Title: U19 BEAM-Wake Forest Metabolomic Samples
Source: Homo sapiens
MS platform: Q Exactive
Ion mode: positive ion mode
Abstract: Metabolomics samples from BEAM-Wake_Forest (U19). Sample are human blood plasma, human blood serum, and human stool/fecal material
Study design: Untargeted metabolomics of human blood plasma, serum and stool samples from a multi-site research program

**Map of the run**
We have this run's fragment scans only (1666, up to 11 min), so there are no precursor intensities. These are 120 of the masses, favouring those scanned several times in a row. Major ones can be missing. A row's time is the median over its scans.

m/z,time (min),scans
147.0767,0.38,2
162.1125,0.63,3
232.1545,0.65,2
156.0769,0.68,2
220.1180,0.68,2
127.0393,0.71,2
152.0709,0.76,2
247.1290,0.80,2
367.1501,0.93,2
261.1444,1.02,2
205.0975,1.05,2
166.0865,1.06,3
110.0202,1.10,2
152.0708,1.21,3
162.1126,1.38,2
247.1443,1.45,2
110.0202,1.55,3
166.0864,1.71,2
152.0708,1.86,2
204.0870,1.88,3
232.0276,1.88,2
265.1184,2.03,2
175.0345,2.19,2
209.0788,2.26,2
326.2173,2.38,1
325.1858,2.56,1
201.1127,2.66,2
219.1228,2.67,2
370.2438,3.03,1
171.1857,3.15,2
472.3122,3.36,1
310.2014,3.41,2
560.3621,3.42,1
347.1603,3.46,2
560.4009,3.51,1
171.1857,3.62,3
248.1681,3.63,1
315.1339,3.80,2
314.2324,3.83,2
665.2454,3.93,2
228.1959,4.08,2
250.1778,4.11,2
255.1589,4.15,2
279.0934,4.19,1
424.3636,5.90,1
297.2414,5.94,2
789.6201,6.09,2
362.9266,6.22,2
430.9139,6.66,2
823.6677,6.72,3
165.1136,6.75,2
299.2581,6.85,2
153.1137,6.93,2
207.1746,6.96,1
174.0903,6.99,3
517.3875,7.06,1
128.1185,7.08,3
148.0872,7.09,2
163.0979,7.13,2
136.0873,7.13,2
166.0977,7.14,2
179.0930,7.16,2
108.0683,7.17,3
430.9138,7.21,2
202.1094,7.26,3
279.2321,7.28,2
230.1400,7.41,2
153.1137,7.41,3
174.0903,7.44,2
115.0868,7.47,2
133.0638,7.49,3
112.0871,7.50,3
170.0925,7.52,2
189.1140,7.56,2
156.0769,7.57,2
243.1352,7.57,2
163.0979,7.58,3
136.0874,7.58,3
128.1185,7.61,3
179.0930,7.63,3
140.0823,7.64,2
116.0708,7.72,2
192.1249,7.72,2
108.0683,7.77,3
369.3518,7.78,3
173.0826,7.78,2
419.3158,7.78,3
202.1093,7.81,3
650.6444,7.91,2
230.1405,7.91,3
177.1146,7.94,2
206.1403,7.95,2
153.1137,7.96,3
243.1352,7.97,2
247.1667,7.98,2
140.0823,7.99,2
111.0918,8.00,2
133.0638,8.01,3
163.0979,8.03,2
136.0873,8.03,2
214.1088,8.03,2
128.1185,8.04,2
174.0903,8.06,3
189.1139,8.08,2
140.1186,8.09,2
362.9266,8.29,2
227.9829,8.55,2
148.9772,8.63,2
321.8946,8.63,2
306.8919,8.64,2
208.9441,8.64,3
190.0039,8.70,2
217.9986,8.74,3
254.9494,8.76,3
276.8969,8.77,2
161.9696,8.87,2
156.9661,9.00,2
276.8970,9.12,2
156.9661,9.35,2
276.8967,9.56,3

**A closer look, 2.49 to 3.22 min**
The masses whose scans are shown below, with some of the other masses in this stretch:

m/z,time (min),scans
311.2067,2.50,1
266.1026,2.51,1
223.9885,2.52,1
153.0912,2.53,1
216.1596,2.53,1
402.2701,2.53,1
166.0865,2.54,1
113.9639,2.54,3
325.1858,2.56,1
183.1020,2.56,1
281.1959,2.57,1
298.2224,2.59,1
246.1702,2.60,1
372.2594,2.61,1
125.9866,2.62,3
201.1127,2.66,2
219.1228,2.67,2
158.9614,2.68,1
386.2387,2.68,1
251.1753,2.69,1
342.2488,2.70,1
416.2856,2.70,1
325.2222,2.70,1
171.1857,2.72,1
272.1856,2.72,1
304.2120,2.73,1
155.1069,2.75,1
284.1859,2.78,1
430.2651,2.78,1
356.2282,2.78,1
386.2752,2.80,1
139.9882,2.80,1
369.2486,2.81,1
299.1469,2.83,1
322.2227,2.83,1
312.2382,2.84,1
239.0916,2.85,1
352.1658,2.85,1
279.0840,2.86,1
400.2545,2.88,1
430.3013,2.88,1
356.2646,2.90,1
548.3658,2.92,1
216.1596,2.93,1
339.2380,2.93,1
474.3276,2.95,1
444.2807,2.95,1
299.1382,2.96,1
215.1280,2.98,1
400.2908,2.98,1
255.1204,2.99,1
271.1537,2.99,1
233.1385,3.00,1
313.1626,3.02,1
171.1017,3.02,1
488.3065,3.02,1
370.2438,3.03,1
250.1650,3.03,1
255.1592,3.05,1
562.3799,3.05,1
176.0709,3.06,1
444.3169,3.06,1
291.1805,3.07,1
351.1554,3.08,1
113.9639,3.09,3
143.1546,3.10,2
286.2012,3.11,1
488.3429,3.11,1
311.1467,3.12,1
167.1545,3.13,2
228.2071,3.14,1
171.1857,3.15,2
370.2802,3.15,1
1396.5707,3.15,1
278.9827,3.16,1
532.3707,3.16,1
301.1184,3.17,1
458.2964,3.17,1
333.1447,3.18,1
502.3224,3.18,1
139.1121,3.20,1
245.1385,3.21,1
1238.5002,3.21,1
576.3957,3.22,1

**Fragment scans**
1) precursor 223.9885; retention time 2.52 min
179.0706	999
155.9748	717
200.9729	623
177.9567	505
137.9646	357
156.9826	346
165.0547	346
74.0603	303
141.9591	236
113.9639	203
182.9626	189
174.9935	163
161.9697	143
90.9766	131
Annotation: Reads as inorganic or metal-containing ion. Confidence 0.80.

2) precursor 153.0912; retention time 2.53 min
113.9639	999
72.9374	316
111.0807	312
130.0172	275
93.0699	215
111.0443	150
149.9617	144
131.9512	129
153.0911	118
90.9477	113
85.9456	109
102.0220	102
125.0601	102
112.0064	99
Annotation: C9H13O2+; most likely C9H12O2 as [M+H]+. No structure assigned. Much of the strong signal is not assigned to this ion.

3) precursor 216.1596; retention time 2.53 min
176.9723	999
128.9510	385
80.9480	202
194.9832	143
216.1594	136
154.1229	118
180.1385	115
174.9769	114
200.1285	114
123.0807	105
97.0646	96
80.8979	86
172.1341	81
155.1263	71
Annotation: Composition C11H22NO3+; not identified further. This scan alone may not settle the call. Much of the strong signal is not assigned to this ion.

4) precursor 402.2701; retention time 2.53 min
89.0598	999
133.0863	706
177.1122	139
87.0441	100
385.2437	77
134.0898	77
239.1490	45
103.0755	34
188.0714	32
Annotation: C17H40NO9+; most likely C17H36O9 as [M+NH4]+. No structure assigned. Confidence 0.96. Class: Organooxygen compounds.
Assigned peaks: 87.0441 = C4H7O2+; 89.0598 = C4H9O2+; 133.0863 = C6H13O3+; 177.1122 = C8H17O4+; 239.1490 = C10H23O6+; 385.2437 = C17H37O9+ (NH3 lost)
Candidates for C17H36O9 [M+NH4]+, with the chance of each: COCCOCCOCCOCCOCCOCCOCCOCCO: 0.23; OCCOCCOCCOCCCOCCOCCOCCOCCO (in silico): 0.06; OCCOCCOCCCOCCOCCOCCOCCOCCO (in silico): 0.03; other: 0.68

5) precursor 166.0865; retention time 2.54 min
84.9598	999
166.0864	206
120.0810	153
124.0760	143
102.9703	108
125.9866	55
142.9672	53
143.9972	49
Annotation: Composition C9H12NO2+; not identified further. Much of the strong signal is not assigned to this ion.

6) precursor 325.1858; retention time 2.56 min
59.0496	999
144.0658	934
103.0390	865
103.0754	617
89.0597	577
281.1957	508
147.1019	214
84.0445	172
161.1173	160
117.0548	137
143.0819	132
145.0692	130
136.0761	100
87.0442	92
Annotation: Composition C14H29O8+; not identified further. Confidence 0.91.
Assigned peaks: 59.0496 = C3H7O+; 87.0442 = C4H7O2+; 89.0597 = C4H9O2+; 103.0390 = C4H7O3+; 103.0754 = C5H11O2+; 117.0548 = C5H9O3+; 147.1019 = C7H15O3+; 161.1173 = C8H17O3+; 281.1957 = C13H29O6+ (CO2 lost)
Candidates for C14H28O8 [M+H]+, with the chance of each: COCCOCCOCCOCCOCCOCCC(=O)O: 0.15; COCCOCCOCCCOCCOCCOCC(=O)O: 0.05; formylmethyl hexaethylene glycol, O=CCOCCOCCOCCOCCOCCOCCO: 0.04; other: 0.76

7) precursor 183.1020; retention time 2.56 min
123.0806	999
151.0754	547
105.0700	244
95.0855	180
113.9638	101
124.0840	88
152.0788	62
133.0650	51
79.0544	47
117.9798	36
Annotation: Composition C10H15O3+; not identified further. May be an in-source fragment. Confidence 1.00.
Assigned peaks: 79.0544 = C6H7+; 95.0855 = C7H11+ (C3H4O3 lost); 105.0700 = C8H9+ (C2H6O3 lost); 123.0806 = C8H11O+ (C2H4O2 lost); 133.0650 = C9H9O+; 151.0754 = C9H11O2+ (CH4O lost)

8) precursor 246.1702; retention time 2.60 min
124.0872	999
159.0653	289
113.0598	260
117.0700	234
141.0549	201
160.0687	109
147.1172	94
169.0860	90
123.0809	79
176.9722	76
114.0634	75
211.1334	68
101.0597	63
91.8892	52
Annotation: Tentative composition C12H24NO4+.

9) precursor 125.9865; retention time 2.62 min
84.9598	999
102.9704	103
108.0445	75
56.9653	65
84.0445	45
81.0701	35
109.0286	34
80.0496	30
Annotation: Likely calcium adduct ion: CaC3H4NO2+. Confidence 0.65.

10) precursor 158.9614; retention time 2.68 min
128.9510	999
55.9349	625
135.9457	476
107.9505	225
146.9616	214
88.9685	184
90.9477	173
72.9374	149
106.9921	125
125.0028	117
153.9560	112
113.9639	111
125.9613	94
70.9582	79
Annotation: Reads as salt cluster ion. Confidence 0.80.

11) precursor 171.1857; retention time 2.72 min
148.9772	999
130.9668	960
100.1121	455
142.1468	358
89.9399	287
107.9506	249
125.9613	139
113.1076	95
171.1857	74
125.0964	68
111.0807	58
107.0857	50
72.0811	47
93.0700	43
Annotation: Composition C10H23N2+; not identified further. This scan alone may not settle the call. Much of the strong signal is not assigned to this ion.

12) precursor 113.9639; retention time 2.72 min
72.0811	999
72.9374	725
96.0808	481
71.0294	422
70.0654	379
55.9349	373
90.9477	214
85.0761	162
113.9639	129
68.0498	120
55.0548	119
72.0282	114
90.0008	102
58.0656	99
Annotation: Likely iron adduct ion: FeC2H4NO+. This scan alone may not settle the call. Confidence 0.95.

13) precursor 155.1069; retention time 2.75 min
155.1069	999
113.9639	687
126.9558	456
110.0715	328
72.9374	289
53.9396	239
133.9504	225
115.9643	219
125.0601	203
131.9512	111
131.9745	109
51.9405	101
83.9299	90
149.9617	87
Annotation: Composition C9H15O2+; not identified further. This scan alone may not settle the call. Much of the strong signal is not assigned to this ion.

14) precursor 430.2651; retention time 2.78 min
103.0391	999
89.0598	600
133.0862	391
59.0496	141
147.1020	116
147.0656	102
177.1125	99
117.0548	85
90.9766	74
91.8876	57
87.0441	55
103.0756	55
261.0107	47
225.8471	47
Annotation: Tentatively CCOC(=O)COCCOCCOCCOCCOCCOCCOCCO (C18H36O10, [M+NH4]+). Confidence 0.66. Class: Carboxylic acids and derivatives.
Assigned peaks: 59.0496 = C3H7O+; 87.0441 = C4H7O2+; 89.0598 = C4H9O2+; 103.0391 = C4H7O3+; 103.0756 = C5H11O2+; 117.0548 = C5H9O3+; 133.0862 = C6H13O3+; 147.0656 = C6H11O4+; 147.1020 = C7H15O3+; 177.1125 = C8H17O4+
Candidates for C18H36O10 [M+NH4]+, with the chance of each: CCOC(=O)COCCOCCOCCOCCOCCOCCOCCO: 0.66; COC(=O)CCOCCOCCOCCOCCOCCOCCOCCO: 0.05; other: 0.29

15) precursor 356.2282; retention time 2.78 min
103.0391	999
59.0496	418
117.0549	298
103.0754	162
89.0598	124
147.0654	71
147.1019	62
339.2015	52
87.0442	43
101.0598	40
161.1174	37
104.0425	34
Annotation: [M+NH4]+ of C15H30O8; a weak lead is CCOC(=O)COCCOCCOCCOCCOCCOC or something close to it. Confidence 0.51. Class: Carboxylic acids and derivatives.
Assigned peaks: 59.0496 = C3H7O+; 87.0442 = C4H7O2+; 89.0598 = C4H9O2+; 103.0391 = C4H7O3+; 103.0754 = C5H11O2+; 117.0549 = C5H9O3+; 147.0654 = C6H11O4+; 147.1019 = C7H15O3+; 339.2015 = C15H31O8+ (NH3 lost)
Candidates for C15H30O8 [M+NH4]+, with the chance of each: CCOCCOCCOCCOCCOCCOCC(=O)OC: 0.06; CCOC(=O)COCCOCCOCCOCCOCCOC: 0.06; other: 0.88

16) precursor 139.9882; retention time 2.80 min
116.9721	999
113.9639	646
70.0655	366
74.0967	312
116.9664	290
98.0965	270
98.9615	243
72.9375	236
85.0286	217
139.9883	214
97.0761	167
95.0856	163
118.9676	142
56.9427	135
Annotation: Reads as inorganic or metal-containing ion. Confidence 0.80.

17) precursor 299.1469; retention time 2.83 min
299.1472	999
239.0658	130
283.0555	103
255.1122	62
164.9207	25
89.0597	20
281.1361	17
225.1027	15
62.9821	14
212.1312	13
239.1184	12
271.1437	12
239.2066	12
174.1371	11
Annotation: Tentative composition C13H24NaO6+. Another ion of the same compound would help confirm this.

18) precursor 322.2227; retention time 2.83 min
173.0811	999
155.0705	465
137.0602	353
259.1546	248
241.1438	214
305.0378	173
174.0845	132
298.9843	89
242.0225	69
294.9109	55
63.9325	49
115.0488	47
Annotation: C15H32NO6+; most likely C15H28O6 as [M+NH4]+. No structure assigned. Confidence 0.78.
Assigned peaks: 137.0602 = C8H9O2+; 155.0705 = C8H11O3+; 173.0811 = C8H13O4+; 241.1438 = C13H21O4+; 259.1546 = C13H23O5+

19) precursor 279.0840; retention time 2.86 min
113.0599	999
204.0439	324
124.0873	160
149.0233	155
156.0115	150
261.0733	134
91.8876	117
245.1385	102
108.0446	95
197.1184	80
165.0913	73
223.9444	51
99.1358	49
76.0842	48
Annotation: Tentative composition C12H16NaO6+. Confidence 0.65.
Assigned peaks: 113.0599 = C6H9O2+; 149.0233 = C8H5O3+; 165.0913 = C10H13O2+; 261.0733 = C12H14NaO5+ (H2O lost)

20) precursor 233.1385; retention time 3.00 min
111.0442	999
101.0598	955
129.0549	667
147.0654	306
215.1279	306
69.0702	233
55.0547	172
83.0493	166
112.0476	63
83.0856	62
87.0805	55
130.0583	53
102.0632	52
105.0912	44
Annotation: Tentatively neopentyl glycol adipate, CC(C)(CO)COC(=O)CCCCC(=O)O (C11H20O5, [M+H]+). Confidence 0.51. Class: Hydroxy acids and derivatives.
Assigned peaks: 55.0547 = C4H7+; 69.0702 = C5H9+; 83.0493 = C5H7O+; 83.0856 = C6H11+; 87.0805 = C5H11O+; 101.0598 = C5H9O2+; 105.0912 = C5H13O2+; 111.0442 = C6H7O2+; 129.0549 = C6H9O3+; 147.0654 = C6H11O4+ (C5H10O lost); 215.1279 = C11H19O4+ (H2O lost)
Candidates for C11H20O5 [M+H]+, with the chance of each: neopentyl glycol adipate, CC(C)(CO)COC(=O)CCCCC(=O)O: 0.51; 6-(3-hydroxypentoxy)-6-oxohexanoic acid, CCC(O)CCOC(=O)CCCCC(=O)O: 0.04; other: 0.45

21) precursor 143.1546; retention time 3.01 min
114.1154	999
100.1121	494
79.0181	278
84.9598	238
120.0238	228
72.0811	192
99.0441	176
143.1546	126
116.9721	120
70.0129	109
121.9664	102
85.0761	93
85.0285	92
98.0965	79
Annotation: C8H19N2+; most likely C8H18N2 as [M+H]+. No structure assigned. Confidence 0.85.
Assigned peaks: 72.0811 = C4H10N+ (C4H9N lost); 85.0761 = C4H9N2+ (C4H10 lost); 98.0965 = C6H12N+ (C2H7N lost); 100.1121 = C6H14N+ (C2H5N lost); 143.1546 = C8H19N2+ precursor

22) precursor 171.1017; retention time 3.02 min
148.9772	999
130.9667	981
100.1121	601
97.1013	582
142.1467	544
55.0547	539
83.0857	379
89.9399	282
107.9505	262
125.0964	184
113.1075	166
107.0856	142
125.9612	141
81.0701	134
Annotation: C9H15O3+; most likely C9H14O3 as [M+H]+. No structure assigned. Much of the strong signal is not assigned to this ion.

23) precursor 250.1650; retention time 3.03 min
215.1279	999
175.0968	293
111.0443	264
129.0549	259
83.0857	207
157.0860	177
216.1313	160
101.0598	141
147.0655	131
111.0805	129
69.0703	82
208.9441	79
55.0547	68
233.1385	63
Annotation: Appears at about the same time as scan 20, and together they fit one molecule, C11H20O5, as [M+H]+ there and [M+NH4]+ here. Tentatively neopentyl glycol adipate, CC(C)(CO)COC(=O)CCCCC(=O)O (C11H20O5, [M+NH4]+). Confidence 0.61. Class: Hydroxy acids and derivatives.
Assigned peaks: 55.0547 = C4H7+; 69.0703 = C5H9+; 83.0857 = C6H11+; 101.0598 = C5H9O2+; 111.0443 = C6H7O2+; 111.0805 = C7H11O+; 129.0549 = C6H9O3+; 147.0655 = C6H11O4+; 157.0860 = C8H13O3+; 175.0968 = C8H15O4+ (C3H9NO lost); 215.1279 = C11H19O4+ (H2O + NH3 lost); 233.1385 = C11H21O5+ (NH3 lost)
Candidates for C11H20O5 [M+NH4]+, with the chance of each: neopentyl glycol adipate, CC(C)(CO)COC(=O)CCCCC(=O)O: 0.61; 6-(2-hydroxypentoxy)-6-oxohexanoic acid, CCCC(O)COC(=O)CCCCC(=O)O: 0.04; 6-(3-hydroxypentoxy)-6-oxohexanoic acid, CCC(O)CCOC(=O)CCCCC(=O)O: 0.04; 6-(5-hydroxypentoxy)-6-oxohexanoic acid, O=C(O)CCCCC(=O)OCCCCCO: 0.03; other: 0.28

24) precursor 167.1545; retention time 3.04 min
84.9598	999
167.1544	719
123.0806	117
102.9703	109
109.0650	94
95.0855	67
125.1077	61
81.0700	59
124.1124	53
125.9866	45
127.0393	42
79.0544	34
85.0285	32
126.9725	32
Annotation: Tentative composition C10H19N2+. This spectrum alone may not be enough to confirm it. Much of the strong signal is not assigned to this ion.

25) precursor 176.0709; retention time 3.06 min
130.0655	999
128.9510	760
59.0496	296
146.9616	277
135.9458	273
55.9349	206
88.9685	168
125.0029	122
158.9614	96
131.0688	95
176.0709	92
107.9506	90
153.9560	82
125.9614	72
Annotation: [M+H]+ of C10H9NO2, probably Indole-3-acetic acid, O=C(O)Cc1c[nH]c2ccccc12. Much of the strong signal is not assigned to this ion.

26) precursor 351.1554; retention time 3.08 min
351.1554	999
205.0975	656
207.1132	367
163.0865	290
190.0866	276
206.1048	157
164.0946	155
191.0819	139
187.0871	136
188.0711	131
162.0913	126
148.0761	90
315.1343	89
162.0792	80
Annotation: Tentative composition C17H23N2O6+. Another ion of the same compound would help confirm this. Confidence 0.86.
Assigned peaks: 148.0761 = C9H10NO+; 162.0792 = C9H10N2O+•; 162.0913 = C10H12NO+; 163.0865 = C9H11N2O+; 164.0946 = C9H12N2O+•; 187.0871 = C11H11N2O+; 188.0711 = C11H10NO2+; 190.0866 = C11H12NO2+; 191.0819 = C10H11N2O2+; 205.0975 = C11H13N2O2+; 206.1048 = C11H14N2O2+•; 207.1132 = C11H15N2O2+; 315.1343 = C17H19N2O4+ (2 H2O lost); 351.1554 = C17H23N2O6+ precursor

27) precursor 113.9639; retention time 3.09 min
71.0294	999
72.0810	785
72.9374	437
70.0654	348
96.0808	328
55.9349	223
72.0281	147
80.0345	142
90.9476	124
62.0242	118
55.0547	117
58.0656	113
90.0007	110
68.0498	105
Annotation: Likely iron adduct ion: FeC2H4NO+. This scan alone may not settle the call. Confidence 0.95.

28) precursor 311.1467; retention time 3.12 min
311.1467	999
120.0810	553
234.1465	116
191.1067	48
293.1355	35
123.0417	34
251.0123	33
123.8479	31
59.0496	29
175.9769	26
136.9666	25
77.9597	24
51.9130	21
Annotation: Fragments with one fitting formula: 120.0810 C8H10N+, 59.0496 C3H7O+. Commonly read as 120.0810 (phenylalanine immonium), though other structures fit. Formula: undetermined. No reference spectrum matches.

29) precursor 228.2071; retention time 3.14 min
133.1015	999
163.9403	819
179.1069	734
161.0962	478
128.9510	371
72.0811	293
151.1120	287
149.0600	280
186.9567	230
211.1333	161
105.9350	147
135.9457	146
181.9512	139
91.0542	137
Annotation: Tentative composition C12H26N3O+. This scan alone may not settle the call. Much of the strong signal is not assigned to this ion.

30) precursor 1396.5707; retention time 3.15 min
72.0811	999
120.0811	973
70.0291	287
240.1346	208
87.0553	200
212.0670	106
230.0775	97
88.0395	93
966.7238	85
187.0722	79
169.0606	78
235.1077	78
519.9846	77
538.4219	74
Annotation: Fragments with one fitting formula: 169.0606 C7H9N2O3+, 120.0811 C8H10N+, 88.0395 C3H6NO2+, 87.0553 C3H7N2O+, 72.0811 C4H10N+, 70.0291 C3H4NO+. Commonly read as 120.0811 (phenylalanine immonium), though other structures fit. Formula: undetermined. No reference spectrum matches.

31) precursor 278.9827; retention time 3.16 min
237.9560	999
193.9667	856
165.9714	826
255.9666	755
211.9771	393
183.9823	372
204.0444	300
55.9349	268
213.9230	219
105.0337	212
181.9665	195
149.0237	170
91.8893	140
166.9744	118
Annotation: Reads as inorganic or metal-containing ion. Confidence 0.80.

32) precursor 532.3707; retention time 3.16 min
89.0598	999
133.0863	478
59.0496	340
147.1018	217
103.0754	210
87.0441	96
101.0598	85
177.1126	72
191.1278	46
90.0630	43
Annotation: C24H54NO11+; most likely C24H50O11 as [M+NH4]+. No structure assigned. Confidence 0.90. Class: Organooxygen compounds.
Assigned peaks: 59.0496 = C3H7O+; 87.0441 = C4H7O2+; 89.0598 = C4H9O2+; 101.0598 = C5H9O2+; 103.0754 = C5H11O2+; 133.0863 = C6H13O3+; 147.1018 = C7H15O3+; 177.1126 = C8H17O4+; 191.1278 = C9H19O4+
Candidates for C24H50O11 [M+NH4]+, with the chance of each: COCCOCCOCCOCCOCCOCCOCCOCCOCCOCCOC(C)C: 0.17; other: 0.83

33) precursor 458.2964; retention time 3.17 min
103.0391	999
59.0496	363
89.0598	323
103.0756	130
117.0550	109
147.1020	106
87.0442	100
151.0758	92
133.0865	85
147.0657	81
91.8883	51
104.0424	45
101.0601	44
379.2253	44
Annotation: C20H44NO10+; most likely C20H40O10 as [M+NH4]+. No structure assigned. Confidence 0.99. Class: Carboxylic acids and derivatives.
Assigned peaks: 59.0496 = C3H7O+; 87.0442 = C4H7O2+; 89.0598 = C4H9O2+; 101.0601 = C5H9O2+; 103.0391 = C4H7O3+; 103.0756 = C5H11O2+; 117.0550 = C5H9O3+; 133.0865 = C6H13O3+; 147.0657 = C6H11O4+; 147.1020 = C7H15O3+; 151.0758 = C9H11O2+
Candidates for C20H40O10 [M+NH4]+, with the chance of each: COC(=O)COCCOCCOCCOCCOCCOCCOCCOC(C)C: 0.18; CC(C)(C)OC(=O)COCCOCCOCCOCCOCCOCCOCCO: 0.03; COCCOCCOCCOCCOCCOCCOCCOCC(=O)OC(C)C (in silico): 0.03; other: 0.76

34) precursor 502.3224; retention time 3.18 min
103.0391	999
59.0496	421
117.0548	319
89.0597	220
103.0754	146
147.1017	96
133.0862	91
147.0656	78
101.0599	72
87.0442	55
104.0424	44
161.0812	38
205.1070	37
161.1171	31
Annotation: C22H48NO11+; most likely C22H44O11 as [M+NH4]+. No structure assigned. Confidence 0.94.
Assigned peaks: 59.0496 = C3H7O+; 87.0442 = C4H7O2+; 89.0597 = C4H9O2+; 101.0599 = C5H9O2+; 103.0391 = C4H7O3+; 103.0754 = C5H11O2+; 117.0548 = C5H9O3+; 133.0862 = C6H13O3+; 147.0656 = C6H11O4+; 147.1017 = C7H15O3+
Candidates for C22H44O11 [M+NH4]+, with the chance of each: CC(C)(C)OC(=O)COCCOCCOCCOCCOCCOCCOCCOCCO: 0.34; COCCOCCOCCOCCOCCOCCOCCOCCOCC(=O)OC(C)C (in silico): 0.06; other: 0.60

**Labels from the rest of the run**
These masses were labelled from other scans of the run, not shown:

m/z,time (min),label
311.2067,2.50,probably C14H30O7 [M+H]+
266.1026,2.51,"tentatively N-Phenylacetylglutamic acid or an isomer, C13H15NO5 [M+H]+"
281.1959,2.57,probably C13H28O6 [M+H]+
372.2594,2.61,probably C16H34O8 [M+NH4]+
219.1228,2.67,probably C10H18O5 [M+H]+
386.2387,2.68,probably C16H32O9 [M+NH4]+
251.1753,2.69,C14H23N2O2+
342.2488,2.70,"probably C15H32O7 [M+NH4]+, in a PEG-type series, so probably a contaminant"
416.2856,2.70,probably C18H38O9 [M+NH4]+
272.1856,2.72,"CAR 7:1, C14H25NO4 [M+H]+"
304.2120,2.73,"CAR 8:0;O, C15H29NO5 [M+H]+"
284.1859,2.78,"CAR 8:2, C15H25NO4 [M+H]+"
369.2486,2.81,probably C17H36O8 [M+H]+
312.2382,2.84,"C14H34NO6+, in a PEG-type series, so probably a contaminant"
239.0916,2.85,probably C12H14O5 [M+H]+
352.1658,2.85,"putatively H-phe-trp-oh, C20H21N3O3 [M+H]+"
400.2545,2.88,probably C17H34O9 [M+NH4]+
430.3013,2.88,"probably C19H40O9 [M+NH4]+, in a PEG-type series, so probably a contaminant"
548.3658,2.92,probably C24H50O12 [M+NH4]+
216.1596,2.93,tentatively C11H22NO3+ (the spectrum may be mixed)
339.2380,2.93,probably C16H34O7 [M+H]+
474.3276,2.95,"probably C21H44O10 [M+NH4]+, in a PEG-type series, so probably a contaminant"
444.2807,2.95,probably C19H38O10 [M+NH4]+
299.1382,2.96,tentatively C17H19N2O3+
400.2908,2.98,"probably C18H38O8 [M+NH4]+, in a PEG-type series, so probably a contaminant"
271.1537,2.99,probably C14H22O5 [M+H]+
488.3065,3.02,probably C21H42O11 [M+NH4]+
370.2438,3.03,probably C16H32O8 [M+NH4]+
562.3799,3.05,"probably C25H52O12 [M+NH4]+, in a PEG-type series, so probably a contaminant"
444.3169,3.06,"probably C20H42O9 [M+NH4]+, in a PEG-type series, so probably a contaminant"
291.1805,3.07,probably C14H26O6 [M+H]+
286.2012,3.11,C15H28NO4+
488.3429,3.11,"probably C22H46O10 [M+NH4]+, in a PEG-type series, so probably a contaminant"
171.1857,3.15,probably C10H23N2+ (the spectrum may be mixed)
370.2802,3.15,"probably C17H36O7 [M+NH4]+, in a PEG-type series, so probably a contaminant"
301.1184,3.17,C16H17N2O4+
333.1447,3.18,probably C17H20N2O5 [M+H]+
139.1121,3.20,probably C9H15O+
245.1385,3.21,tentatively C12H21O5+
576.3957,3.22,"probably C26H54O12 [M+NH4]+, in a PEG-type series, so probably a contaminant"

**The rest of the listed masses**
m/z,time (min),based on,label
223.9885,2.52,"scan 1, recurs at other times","probably an inorganic or metal-containing ion (perhaps background, or a peak's tail)"
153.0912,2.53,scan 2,probably C9H12O2 [M+H]+ (the spectrum may be mixed)
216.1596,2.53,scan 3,probably C11H22NO3+ (the spectrum may be mixed)
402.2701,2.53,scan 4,probably C17H36O9 [M+NH4]+
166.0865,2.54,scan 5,probably C9H12NO2+ (the spectrum may be mixed)
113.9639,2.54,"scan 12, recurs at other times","probably an iron adduct ion (perhaps background, or a peak's tail)"
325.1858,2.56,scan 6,C14H29O8+
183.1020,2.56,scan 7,C10H15O3+
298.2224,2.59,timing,probably [M+NH4]+ of the molecule that gives 281.1959 (C13H28O6)
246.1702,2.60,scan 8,tentatively C12H24NO4+
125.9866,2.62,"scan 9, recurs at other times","probably a calcium adduct ion (perhaps background, or a peak's tail)"
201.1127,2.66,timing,probably [M+H-H2O]+ of the molecule that gives 219.1228 (C10H18O5)
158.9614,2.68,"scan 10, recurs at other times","probably a salt cluster ion (perhaps background, or a peak's tail)"
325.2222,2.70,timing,"probably [M+H]+ of the molecule that gives 342.2488 (C15H32O7), in a PEG-type series, so probably a contaminant"
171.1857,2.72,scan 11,probably C10H23N2+ (the spectrum may be mixed)
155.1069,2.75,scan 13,probably C9H15O2+ (the spectrum may be mixed)
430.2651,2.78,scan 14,"tentatively CCOC(=O)COCCOCCOCCOCCOCCOCCOCCO, C18H36O10 [M+NH4]+, usually a lab contaminant"
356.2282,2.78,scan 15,"tentatively CCOC(=O)COCCOCCOCCOCCOCCOC or an isomer, C15H30O8 [M+NH4]+, usually a lab contaminant"
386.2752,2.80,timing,probably [M+NH4]+ of the molecule that gives 369.2486 (C17H36O8)
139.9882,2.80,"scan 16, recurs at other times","probably an inorganic or metal-containing ion (perhaps background, or a peak's tail)"
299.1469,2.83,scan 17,tentatively C13H24NaO6+
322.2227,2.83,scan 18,probably C15H28O6 [M+NH4]+
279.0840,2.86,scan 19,tentatively C12H16NaO6+
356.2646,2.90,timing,probably [M+NH4]+ of the molecule that gives 339.2380 (C16H34O7)
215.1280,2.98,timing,"probably [M+H-H2O]+ of the molecule that gives 233.1385 (tentatively neopentyl glycol adipate), usually a lab contaminant"
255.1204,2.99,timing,"probably [M+Na]+ of the molecule that gives 233.1385 (tentatively neopentyl glycol adipate), usually a lab contaminant"
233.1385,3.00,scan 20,"tentatively neopentyl glycol adipate, C11H20O5 [M+H]+, usually a lab contaminant"
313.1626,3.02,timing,probably [M+Na]+ of the molecule that gives 291.1805 (C14H26O6)
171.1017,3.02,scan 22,probably C9H14O3 [M+H]+ (the spectrum may be mixed)
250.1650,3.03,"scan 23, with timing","probably [M+NH4]+ of the molecule that gives 233.1385 (tentatively neopentyl glycol adipate), usually a lab contaminant"
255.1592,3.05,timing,probably [M+H-2H2O]+ of the molecule that gives 291.1805 (C14H26O6)
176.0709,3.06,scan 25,"likely Indole-3-acetic acid, C10H9NO2 [M+H]+ (the spectrum may be mixed)"
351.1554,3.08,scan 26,tentatively C17H23N2O6+
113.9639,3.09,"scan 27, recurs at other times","probably an iron adduct ion (perhaps background, or a peak's tail)"
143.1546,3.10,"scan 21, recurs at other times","probably C8H18N2 [M+H]+ (perhaps background, or a peak's tail)"
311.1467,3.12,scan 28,unknown
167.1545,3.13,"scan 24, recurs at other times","tentatively C10H19N2+ (the spectrum may be mixed) (perhaps background, or a peak's tail)"
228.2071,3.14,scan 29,tentatively C12H26N3O+ (the spectrum may be mixed)
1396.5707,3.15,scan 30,unknown
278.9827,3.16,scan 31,probably an inorganic or metal-containing ion
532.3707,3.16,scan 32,"probably C24H50O11 [M+NH4]+, in a PEG-type series, so probably a contaminant"
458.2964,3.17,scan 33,probably C20H40O10 [M+NH4]+
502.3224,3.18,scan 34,probably C22H44O11 [M+NH4]+
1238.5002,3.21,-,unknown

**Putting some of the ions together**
- At 2.57 min, 2 masses probably come from one molecule, C13H28O6: 281.1959 [M+H]+ and 298.2224 [M+NH4]+.
- At 2.67 min, 2 masses probably come from one molecule, C10H18O5: 219.1228 [M+H]+ and 201.1127 [M+H-H2O]+.
- At 2.70 min, 2 masses probably come from one molecule, C15H32O7, in a PEG-type series, so probably a contaminant: 342.2488 [M+NH4]+ and 325.2222 [M+H]+.
- At 2.81 min, 2 masses probably come from one molecule, C17H36O8: 369.2486 [M+H]+ and 386.2752 [M+NH4]+.
- At 2.93 min, 2 masses probably come from one molecule, C16H34O7: 339.2380 [M+H]+ and 356.2646 [M+NH4]+.
- At 3.00 min, 4 masses probably come from one molecule, tentatively neopentyl glycol adipate (C11H20O5), usually a lab contaminant: 233.1385 [M+H]+, 255.1204 [M+Na]+, 250.1650 [M+NH4]+ and 215.1280 [M+H-H2O]+.
- At 3.07 min, 3 masses probably come from one molecule, C14H26O6: 291.1805 [M+H]+, 313.1626 [M+Na]+ and 255.1592 [M+H-2H2O]+.